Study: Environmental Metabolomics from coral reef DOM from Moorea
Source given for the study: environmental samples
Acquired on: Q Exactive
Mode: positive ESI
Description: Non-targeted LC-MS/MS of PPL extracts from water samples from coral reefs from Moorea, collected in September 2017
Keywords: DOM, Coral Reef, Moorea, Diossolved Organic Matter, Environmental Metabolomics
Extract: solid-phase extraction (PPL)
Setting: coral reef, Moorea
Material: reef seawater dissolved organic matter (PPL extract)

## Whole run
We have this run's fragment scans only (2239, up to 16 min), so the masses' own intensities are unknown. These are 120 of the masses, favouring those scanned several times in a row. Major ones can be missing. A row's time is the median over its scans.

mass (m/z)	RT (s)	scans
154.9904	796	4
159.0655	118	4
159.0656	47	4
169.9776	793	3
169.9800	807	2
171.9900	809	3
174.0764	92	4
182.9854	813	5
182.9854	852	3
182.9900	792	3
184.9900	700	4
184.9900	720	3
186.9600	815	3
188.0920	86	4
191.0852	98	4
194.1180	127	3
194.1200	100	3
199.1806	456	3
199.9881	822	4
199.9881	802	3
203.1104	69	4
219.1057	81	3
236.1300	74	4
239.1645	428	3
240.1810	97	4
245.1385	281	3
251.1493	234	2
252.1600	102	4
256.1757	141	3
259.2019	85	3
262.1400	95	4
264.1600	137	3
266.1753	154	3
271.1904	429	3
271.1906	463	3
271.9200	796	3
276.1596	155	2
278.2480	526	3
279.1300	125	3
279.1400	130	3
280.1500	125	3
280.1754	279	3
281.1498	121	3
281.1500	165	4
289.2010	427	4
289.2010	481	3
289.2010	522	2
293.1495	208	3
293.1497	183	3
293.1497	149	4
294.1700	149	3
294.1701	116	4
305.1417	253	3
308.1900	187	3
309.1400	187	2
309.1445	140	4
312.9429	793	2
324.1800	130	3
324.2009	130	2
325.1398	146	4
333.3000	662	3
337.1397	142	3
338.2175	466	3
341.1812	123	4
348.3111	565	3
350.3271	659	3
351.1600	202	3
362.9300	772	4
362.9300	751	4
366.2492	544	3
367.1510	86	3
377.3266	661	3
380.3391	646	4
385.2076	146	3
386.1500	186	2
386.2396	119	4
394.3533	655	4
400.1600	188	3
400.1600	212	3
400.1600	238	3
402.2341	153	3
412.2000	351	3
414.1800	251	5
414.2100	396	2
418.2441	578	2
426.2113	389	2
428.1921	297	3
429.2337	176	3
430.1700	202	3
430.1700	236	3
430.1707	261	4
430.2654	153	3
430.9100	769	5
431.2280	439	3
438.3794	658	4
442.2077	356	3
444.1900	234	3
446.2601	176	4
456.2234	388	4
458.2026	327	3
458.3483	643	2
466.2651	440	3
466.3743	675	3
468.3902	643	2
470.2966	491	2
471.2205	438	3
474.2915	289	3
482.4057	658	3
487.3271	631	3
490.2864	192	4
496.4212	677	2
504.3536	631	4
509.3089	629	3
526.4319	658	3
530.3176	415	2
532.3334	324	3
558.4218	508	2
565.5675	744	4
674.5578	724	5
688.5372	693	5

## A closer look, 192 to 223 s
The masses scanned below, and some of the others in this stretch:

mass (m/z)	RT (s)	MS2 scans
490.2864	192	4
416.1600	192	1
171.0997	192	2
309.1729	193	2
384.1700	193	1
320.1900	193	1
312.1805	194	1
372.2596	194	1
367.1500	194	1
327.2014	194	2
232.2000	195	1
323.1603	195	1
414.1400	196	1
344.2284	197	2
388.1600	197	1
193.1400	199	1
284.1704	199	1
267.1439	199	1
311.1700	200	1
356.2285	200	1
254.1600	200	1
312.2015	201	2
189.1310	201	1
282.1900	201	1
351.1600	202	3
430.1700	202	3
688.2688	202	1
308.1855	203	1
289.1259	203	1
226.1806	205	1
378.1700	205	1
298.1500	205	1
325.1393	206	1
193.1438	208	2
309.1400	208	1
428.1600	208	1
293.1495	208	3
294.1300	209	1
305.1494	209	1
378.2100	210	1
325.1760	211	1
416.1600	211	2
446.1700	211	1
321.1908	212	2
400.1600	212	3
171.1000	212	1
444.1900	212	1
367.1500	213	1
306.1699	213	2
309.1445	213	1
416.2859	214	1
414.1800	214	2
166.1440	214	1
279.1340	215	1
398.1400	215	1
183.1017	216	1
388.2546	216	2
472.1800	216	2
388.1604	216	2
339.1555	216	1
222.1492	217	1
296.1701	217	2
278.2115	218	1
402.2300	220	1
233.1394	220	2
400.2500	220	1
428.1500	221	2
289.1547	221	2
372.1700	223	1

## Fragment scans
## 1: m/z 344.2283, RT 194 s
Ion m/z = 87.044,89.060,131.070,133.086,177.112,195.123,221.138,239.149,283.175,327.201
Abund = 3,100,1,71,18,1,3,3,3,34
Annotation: Assigned ions: 133.086 C6H13O3+, 89.060 C4H9O2+. [M+NH4]+ of C14H30O8: heptaethylene glycol, OCCOCCOCCOCCOCCOCCOCCO. Confidence 0.96. Likely class: Organooxygen compounds.
Ranked candidates for C14H30O8 [M+NH4]+:
heptaethylene glycol, OCCOCCOCCOCCOCCOCCOCCO (0.96)
other (0.04)

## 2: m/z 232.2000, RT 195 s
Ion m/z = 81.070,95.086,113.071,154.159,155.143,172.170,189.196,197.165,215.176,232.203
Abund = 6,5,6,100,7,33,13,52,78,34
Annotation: Fragments: 215.176 C11H23N2O2+, 197.165 C11H21N2O+, 154.159 C10H20N+. Ion formula probably C11H26N3O2+. Confidence 0.79.

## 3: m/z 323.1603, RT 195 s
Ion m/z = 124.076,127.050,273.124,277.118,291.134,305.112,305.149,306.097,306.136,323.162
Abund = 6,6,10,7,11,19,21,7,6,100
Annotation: Losses from the precursor: H2O to 305.149, CH4O to 291.134, C2H6O to 277.118. Peaks explained: 305.149 C16H21N2O4+, 291.134 C15H19N2O4+, 273.124 C15H17N2O3+, 124.076 C7H10NO+. Ion formula probably C16H23N2O5+. Confidence 0.81.

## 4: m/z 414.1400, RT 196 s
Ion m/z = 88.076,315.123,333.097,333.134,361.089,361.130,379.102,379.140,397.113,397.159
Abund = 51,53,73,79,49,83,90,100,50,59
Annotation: Losses from the precursor: NH3 to 397.113, H2O + NH3 to 379.102. Assigned product ions: 379.102 C18H19O9+, 333.097 C17H17O7+. Composition C18H24NO10+; not identified further. Confidence 0.98.

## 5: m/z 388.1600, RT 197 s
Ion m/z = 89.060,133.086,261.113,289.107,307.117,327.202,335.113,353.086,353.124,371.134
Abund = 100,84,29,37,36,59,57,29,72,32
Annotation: Peaks explained: 353.124 C17H21O8+, 335.113 C17H19O7+, 307.117 C16H19O6+, 289.107 C16H17O5+, 133.086 C6H13O3+, 89.060 C4H9O2+. Likely formula C17H22O9 ([M+NH4]+, ion C17H26NO9+). Confidence 0.97.

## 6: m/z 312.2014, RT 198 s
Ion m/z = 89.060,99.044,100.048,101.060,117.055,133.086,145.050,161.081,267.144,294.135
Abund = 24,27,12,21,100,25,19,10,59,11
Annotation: Losses from the precursor: C2H7N to 267.144. Peaks explained: 267.144 C11H23O7+, 133.086 C6H13O3+, 117.055 C5H9O3+, 101.060 C5H9O2+, 99.044 C5H7O2+, 89.060 C4H9O2+. Likely formula C13H26O7 ([M+NH4]+, ion C13H30NO7+). Confidence 0.75.

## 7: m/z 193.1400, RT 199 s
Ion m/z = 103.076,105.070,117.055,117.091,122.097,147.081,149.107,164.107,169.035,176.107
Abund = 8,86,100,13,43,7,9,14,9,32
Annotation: Unknown.

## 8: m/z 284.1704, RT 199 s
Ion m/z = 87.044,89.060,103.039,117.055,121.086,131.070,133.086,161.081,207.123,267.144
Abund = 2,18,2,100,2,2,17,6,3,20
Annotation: Losses from the precursor: NH3 to 267.144. Assigned product ions: 267.144 C11H23O7+, 133.086 C6H13O3+, 117.055 C5H9O3+, 89.060 C4H9O2+. Tentatively COC(=O)COCCOCCOCCOCCO (C11H22O7, [M+NH4]+). Confidence 0.69.
Ranked candidates for C11H22O7 [M+NH4]+:
COC(=O)COCCOCCOCCOCCO (0.69)
other (0.31)

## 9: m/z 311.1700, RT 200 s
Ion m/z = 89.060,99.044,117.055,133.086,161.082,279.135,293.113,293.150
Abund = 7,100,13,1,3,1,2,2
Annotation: Assigned product ions: 117.055 C5H9O3+, 99.044 C5H7O2+, 89.060 C4H9O2+. Likely formula C13H26O8 ([M+H]+, ion C13H27O8+). Confidence 0.88.
Ranked candidates for C13H26O8 [M+H]+:
O=C(O)CCOCCOCCOCCOCCOCCO (0.18)
O=C(CCOCCOCCOCCOCCO)OCCO (in silico) (0.08)
O=C(CCOCCOCCOCCO)OCCOCCO (in silico) (0.03)
other (0.71)

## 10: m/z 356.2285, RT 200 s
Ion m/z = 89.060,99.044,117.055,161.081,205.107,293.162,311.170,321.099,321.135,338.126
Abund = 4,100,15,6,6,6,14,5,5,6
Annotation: Losses from the precursor: C2H7N to 311.170. Ion formula probably C15H34NO8+. The call may need more than this one scan. Confidence 0.78.

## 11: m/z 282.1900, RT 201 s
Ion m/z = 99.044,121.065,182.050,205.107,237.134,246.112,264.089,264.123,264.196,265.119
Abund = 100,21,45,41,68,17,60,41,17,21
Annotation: Low-mass fragments fit 121.065 C8H9O+.

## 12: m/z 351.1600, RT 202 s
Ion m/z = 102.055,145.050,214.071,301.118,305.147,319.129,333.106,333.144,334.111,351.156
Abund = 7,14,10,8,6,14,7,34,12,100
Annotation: Probably not a sample metabolite as such: calcium adduct ion, CaC16H27N2O4+. Confidence 0.53.

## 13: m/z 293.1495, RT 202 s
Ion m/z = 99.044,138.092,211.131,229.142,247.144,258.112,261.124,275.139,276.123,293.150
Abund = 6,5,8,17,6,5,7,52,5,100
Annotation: Fragments: 276.123 C15H18NO4+, 275.139 C15H19N2O3+, 261.124 C14H17N2O3+, 247.144 C14H19N2O2+, 138.092 C8H12NO+, 99.044 C5H7O2+. Composition C15H21N2O4+; not identified further. Confidence 1.00.

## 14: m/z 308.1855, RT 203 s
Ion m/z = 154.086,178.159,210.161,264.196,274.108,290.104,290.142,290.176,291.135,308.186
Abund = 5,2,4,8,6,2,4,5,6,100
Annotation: Losses from the precursor: H2O to 290.176, CO2 to 264.196. Ion formula probably C17H26NO4+. A better scan would help confirm this. Confidence 0.88.

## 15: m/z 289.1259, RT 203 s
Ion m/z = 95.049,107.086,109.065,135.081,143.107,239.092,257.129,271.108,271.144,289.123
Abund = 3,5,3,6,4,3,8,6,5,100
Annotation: Appears at about the same time as scan 8, and together they fit one molecule, C11H22O7, as [M+NH4]+ there and [M+Na]+ here. Without that clue: Low-mass fragments fit 143.107 C8H15O2+, 135.081 C9H11O+, 109.065 C7H9O+, 107.086 C8H11+, 95.049 C6H7O+.

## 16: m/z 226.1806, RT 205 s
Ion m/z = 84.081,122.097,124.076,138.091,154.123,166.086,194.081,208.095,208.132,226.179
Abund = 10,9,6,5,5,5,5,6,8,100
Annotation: Low-mass fragments fit 154.123 C9H16NO+, 138.091 C8H12NO+, 124.076 C7H10NO+, 122.097 C8H12N+, 84.081 C5H10N+. Commonly read as 84.081 (lysine or pipecolate immonium), though other structures fit.

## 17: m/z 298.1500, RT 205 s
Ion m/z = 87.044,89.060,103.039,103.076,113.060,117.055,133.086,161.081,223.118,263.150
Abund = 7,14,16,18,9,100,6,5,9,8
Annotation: Tentatively COC(=O)COCCOCCOCCOCC(=O)O (C11H20O8, [M+NH4]+). Confidence 0.55. Likely class: Carboxylic acids and derivatives.
Ranked candidates for C11H20O8 [M+NH4]+:
COC(=O)COCCOCCOCCOCC(=O)O (0.55)
other (0.45)

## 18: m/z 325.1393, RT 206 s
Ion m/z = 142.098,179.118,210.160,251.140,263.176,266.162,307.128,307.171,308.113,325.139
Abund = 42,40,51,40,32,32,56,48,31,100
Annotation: Losses from the precursor: NH3 to 308.113, H2O to 307.128, C2H2O3 to 251.140. Ion formula probably C15H21N2O6+. A better scan would help confirm this.

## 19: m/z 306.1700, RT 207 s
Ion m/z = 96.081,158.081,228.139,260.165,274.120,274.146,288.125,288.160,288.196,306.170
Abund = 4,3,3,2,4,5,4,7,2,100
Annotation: Fragments: 288.160 C17H22NO3+, 260.165 C16H22NO2+, 228.139 C15H18NO+, 158.081 C7H12NO3+, 96.081 C6H10N+. Composition C17H24NO4+; not identified further. Confidence 1.00.

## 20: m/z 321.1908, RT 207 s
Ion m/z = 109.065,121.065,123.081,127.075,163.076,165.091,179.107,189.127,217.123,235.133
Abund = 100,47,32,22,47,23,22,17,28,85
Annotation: Tentative formulas, best first: C15H29O7+ 0.73. The first would be C15H28O7 as [M+H]+. Under C15H29O7+: assigned ions: 235.133 C14H19O3+, 163.076 C10H11O2+, 121.065 C8H9O+, 109.065 C7H9O+.

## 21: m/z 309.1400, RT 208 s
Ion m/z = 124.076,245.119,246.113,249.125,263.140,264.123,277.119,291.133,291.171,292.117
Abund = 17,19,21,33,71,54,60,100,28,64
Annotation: Probably not a sample metabolite as such: calcium adduct ion, CaC10H27N3O3S+. Confidence 0.53.

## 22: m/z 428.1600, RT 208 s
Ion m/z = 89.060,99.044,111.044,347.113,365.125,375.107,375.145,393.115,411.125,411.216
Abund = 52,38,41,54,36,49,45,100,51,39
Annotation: Likely metal adduct ion. A better scan would help confirm this. Confidence 0.73.

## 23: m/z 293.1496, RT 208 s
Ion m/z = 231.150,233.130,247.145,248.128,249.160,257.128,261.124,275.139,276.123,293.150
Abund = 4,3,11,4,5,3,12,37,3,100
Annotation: Assigned ions: 275.139 C15H19N2O3+, 261.124 C14H17N2O3+, 249.160 C14H21N2O2+, 247.145 C14H19N2O2+. Composition C15H21N2O4+; not identified further. Confidence 1.00.

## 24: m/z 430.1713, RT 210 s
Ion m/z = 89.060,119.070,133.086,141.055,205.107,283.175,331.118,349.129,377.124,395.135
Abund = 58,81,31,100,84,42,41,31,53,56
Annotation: Fragment formulas: 205.107 C9H17O5+, 141.055 C7H9O3+, 119.070 C5H11O3+. Ion formula probably C19H28NO10+. Confidence 0.76.

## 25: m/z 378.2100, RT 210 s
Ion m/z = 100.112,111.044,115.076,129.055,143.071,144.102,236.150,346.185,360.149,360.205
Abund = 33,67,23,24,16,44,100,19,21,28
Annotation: Low-mass fragments fit 144.102 C7H14NO2+, 129.055 C6H9O3+, 115.076 C6H11O2+, 111.044 C6H7O2+, 100.112 C6H14N+.

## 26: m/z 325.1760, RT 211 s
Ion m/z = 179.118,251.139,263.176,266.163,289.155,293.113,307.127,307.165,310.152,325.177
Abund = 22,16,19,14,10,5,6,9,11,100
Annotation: Losses from the precursor: H2O to 307.165, 2 H2O to 289.155, C6H10O4 to 179.118. Ion formula probably C16H25N2O5+. A better scan would help confirm this. Confidence 0.89.

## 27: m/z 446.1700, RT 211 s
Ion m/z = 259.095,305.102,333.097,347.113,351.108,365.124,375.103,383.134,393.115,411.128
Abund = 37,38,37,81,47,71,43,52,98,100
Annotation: Unassigned.

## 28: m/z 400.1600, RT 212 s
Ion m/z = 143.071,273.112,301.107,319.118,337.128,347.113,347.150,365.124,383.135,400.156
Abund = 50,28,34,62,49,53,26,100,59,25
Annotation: Assigned product ions: 383.135 C18H23O9+, 365.124 C18H21O8+, 319.118 C17H19O6+. Likely formula C18H22O9 ([M+NH4]+, ion C18H26NO9+). Confidence 0.95.

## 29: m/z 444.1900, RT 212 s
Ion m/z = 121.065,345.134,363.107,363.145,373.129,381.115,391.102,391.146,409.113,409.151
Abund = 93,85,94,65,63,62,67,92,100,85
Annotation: Low-mass fragments fit 121.065 C8H9O+.

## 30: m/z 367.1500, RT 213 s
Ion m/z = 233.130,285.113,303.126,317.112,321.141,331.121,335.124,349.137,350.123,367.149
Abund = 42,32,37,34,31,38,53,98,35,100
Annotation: Losses from the precursor: NH3 to 350.123, CH4O to 335.124. Likely formula C17H22N2O7 ([M+H]+, ion C17H23N2O7+). A better scan would help confirm this. Confidence 0.84.

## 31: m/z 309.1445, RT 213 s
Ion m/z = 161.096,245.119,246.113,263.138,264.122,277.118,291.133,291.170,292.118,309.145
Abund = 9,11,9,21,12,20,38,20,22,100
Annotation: Losses from the precursor: NH3 to 292.118, H2O to 291.133, CH4O to 277.118, CH2O2 to 263.138. Composition C15H21N2O5+; not identified further. A better scan would help confirm this. Confidence 0.97.

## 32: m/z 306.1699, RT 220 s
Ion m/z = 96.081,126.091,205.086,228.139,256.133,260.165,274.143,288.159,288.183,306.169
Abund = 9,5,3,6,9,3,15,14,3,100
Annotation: Losses from the precursor: H2O to 288.159, CH4O to 274.143, CH2O2 to 260.165. Assigned ions: 288.159 C17H22NO3+, 256.133 C16H18NO2+, 96.081 C6H10N+. Likely formula C17H23NO4 ([M+H]+, ion C17H24NO4+). Confidence 0.86.

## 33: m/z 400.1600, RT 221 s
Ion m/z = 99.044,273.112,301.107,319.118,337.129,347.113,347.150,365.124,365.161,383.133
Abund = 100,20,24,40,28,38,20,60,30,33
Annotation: Assigned product ions: 365.124 C18H21O8+, 99.044 C5H7O2+. Likely formula C18H22O9 ([M+NH4]+, ion C18H26NO9+). Confidence 0.95.

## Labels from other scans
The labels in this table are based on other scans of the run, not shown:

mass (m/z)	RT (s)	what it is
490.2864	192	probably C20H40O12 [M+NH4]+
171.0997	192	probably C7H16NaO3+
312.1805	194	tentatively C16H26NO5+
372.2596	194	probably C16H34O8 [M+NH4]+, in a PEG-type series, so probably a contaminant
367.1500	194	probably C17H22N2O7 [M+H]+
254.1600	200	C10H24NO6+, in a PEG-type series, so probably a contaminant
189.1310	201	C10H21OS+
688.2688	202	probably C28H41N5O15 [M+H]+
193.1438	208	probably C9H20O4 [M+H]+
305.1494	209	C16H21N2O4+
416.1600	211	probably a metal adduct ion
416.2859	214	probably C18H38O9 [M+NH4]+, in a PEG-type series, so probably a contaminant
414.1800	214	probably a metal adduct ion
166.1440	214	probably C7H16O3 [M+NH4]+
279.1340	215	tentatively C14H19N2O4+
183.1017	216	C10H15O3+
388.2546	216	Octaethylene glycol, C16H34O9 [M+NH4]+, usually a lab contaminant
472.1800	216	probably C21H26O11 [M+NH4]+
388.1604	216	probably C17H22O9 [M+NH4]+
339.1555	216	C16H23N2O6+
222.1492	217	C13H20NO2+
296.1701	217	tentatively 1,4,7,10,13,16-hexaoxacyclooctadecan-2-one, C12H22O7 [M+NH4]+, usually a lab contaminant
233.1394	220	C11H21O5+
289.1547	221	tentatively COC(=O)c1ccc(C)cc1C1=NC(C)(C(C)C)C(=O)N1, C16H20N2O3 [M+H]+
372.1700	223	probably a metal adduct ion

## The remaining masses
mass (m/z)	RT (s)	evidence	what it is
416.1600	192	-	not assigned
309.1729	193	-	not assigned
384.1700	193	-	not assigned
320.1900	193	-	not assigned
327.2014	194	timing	probably [M+H]+ of the molecule that gives 344.2284 (heptaethylene glycol), usually a lab contaminant
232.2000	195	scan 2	tentatively C11H26N3O2+
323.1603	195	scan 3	tentatively C16H23N2O5+
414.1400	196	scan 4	C18H24NO10+
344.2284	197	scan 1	heptaethylene glycol, C14H30O8 [M+NH4]+, usually a lab contaminant
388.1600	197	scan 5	probably C17H22O9 [M+NH4]+
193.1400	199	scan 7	not assigned
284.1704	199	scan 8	tentatively COC(=O)COCCOCCOCCOCCO, C11H22O7 [M+NH4]+, usually a lab contaminant
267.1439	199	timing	probably [M+H]+ of the molecule that gives 284.1704 (tentatively COC(=O)COCCOCCOCCOCCO), usually a lab contaminant
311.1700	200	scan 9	probably C13H26O8 [M+H]+
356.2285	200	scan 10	tentatively C15H34NO8+
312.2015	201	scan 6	probably C13H26O7 [M+NH4]+
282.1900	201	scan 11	not assigned
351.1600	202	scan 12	probably a calcium adduct ion
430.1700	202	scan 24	tentatively C19H28NO10+
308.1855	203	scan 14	tentatively C17H26NO4+
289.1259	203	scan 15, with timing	probably [M+Na]+ of the molecule that gives 284.1704 (tentatively COC(=O)COCCOCCOCCOCCO), usually a lab contaminant
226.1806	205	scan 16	not assigned
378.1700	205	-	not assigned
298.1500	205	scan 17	tentatively COC(=O)COCCOCCOCCOCC(=O)O, C11H20O8 [M+NH4]+, usually a lab contaminant
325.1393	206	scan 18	tentatively C15H21N2O6+
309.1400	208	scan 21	probably a calcium adduct ion
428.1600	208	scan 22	probably a metal adduct ion
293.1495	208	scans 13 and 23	C15H21N2O4+
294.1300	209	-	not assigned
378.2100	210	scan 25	not assigned
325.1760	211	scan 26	tentatively C16H25N2O5+
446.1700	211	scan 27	not assigned
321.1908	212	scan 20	not assigned
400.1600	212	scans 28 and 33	probably C18H22O9 [M+NH4]+
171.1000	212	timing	probably [M+Na]+ of the molecule that gives 166.1440 (C7H16O3)
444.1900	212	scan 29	not assigned
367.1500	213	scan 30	probably C17H22N2O7 [M+H]+
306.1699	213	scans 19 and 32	probably C17H23NO4 [M+H]+
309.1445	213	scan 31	probably C15H21N2O5+
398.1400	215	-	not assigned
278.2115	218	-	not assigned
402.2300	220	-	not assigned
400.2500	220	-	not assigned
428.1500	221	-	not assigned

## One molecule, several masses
- At 197 s, 2 masses probably come from one molecule, heptaethylene glycol (C14H30O8), usually a lab contaminant: 344.2284 [M+NH4]+ and 327.2014 [M+H]+.
- At 199 s, 3 masses probably come from one molecule, tentatively COC(=O)COCCOCCOCCOCCO (C11H22O7), usually a lab contaminant: 284.1704 [M+NH4]+, 267.1439 [M+H]+ and 289.1259 [M+Na]+.
- At 214 s, 2 masses probably come from one molecule, C7H16O3: 166.1440 [M+NH4]+ and 171.1000 [M+Na]+.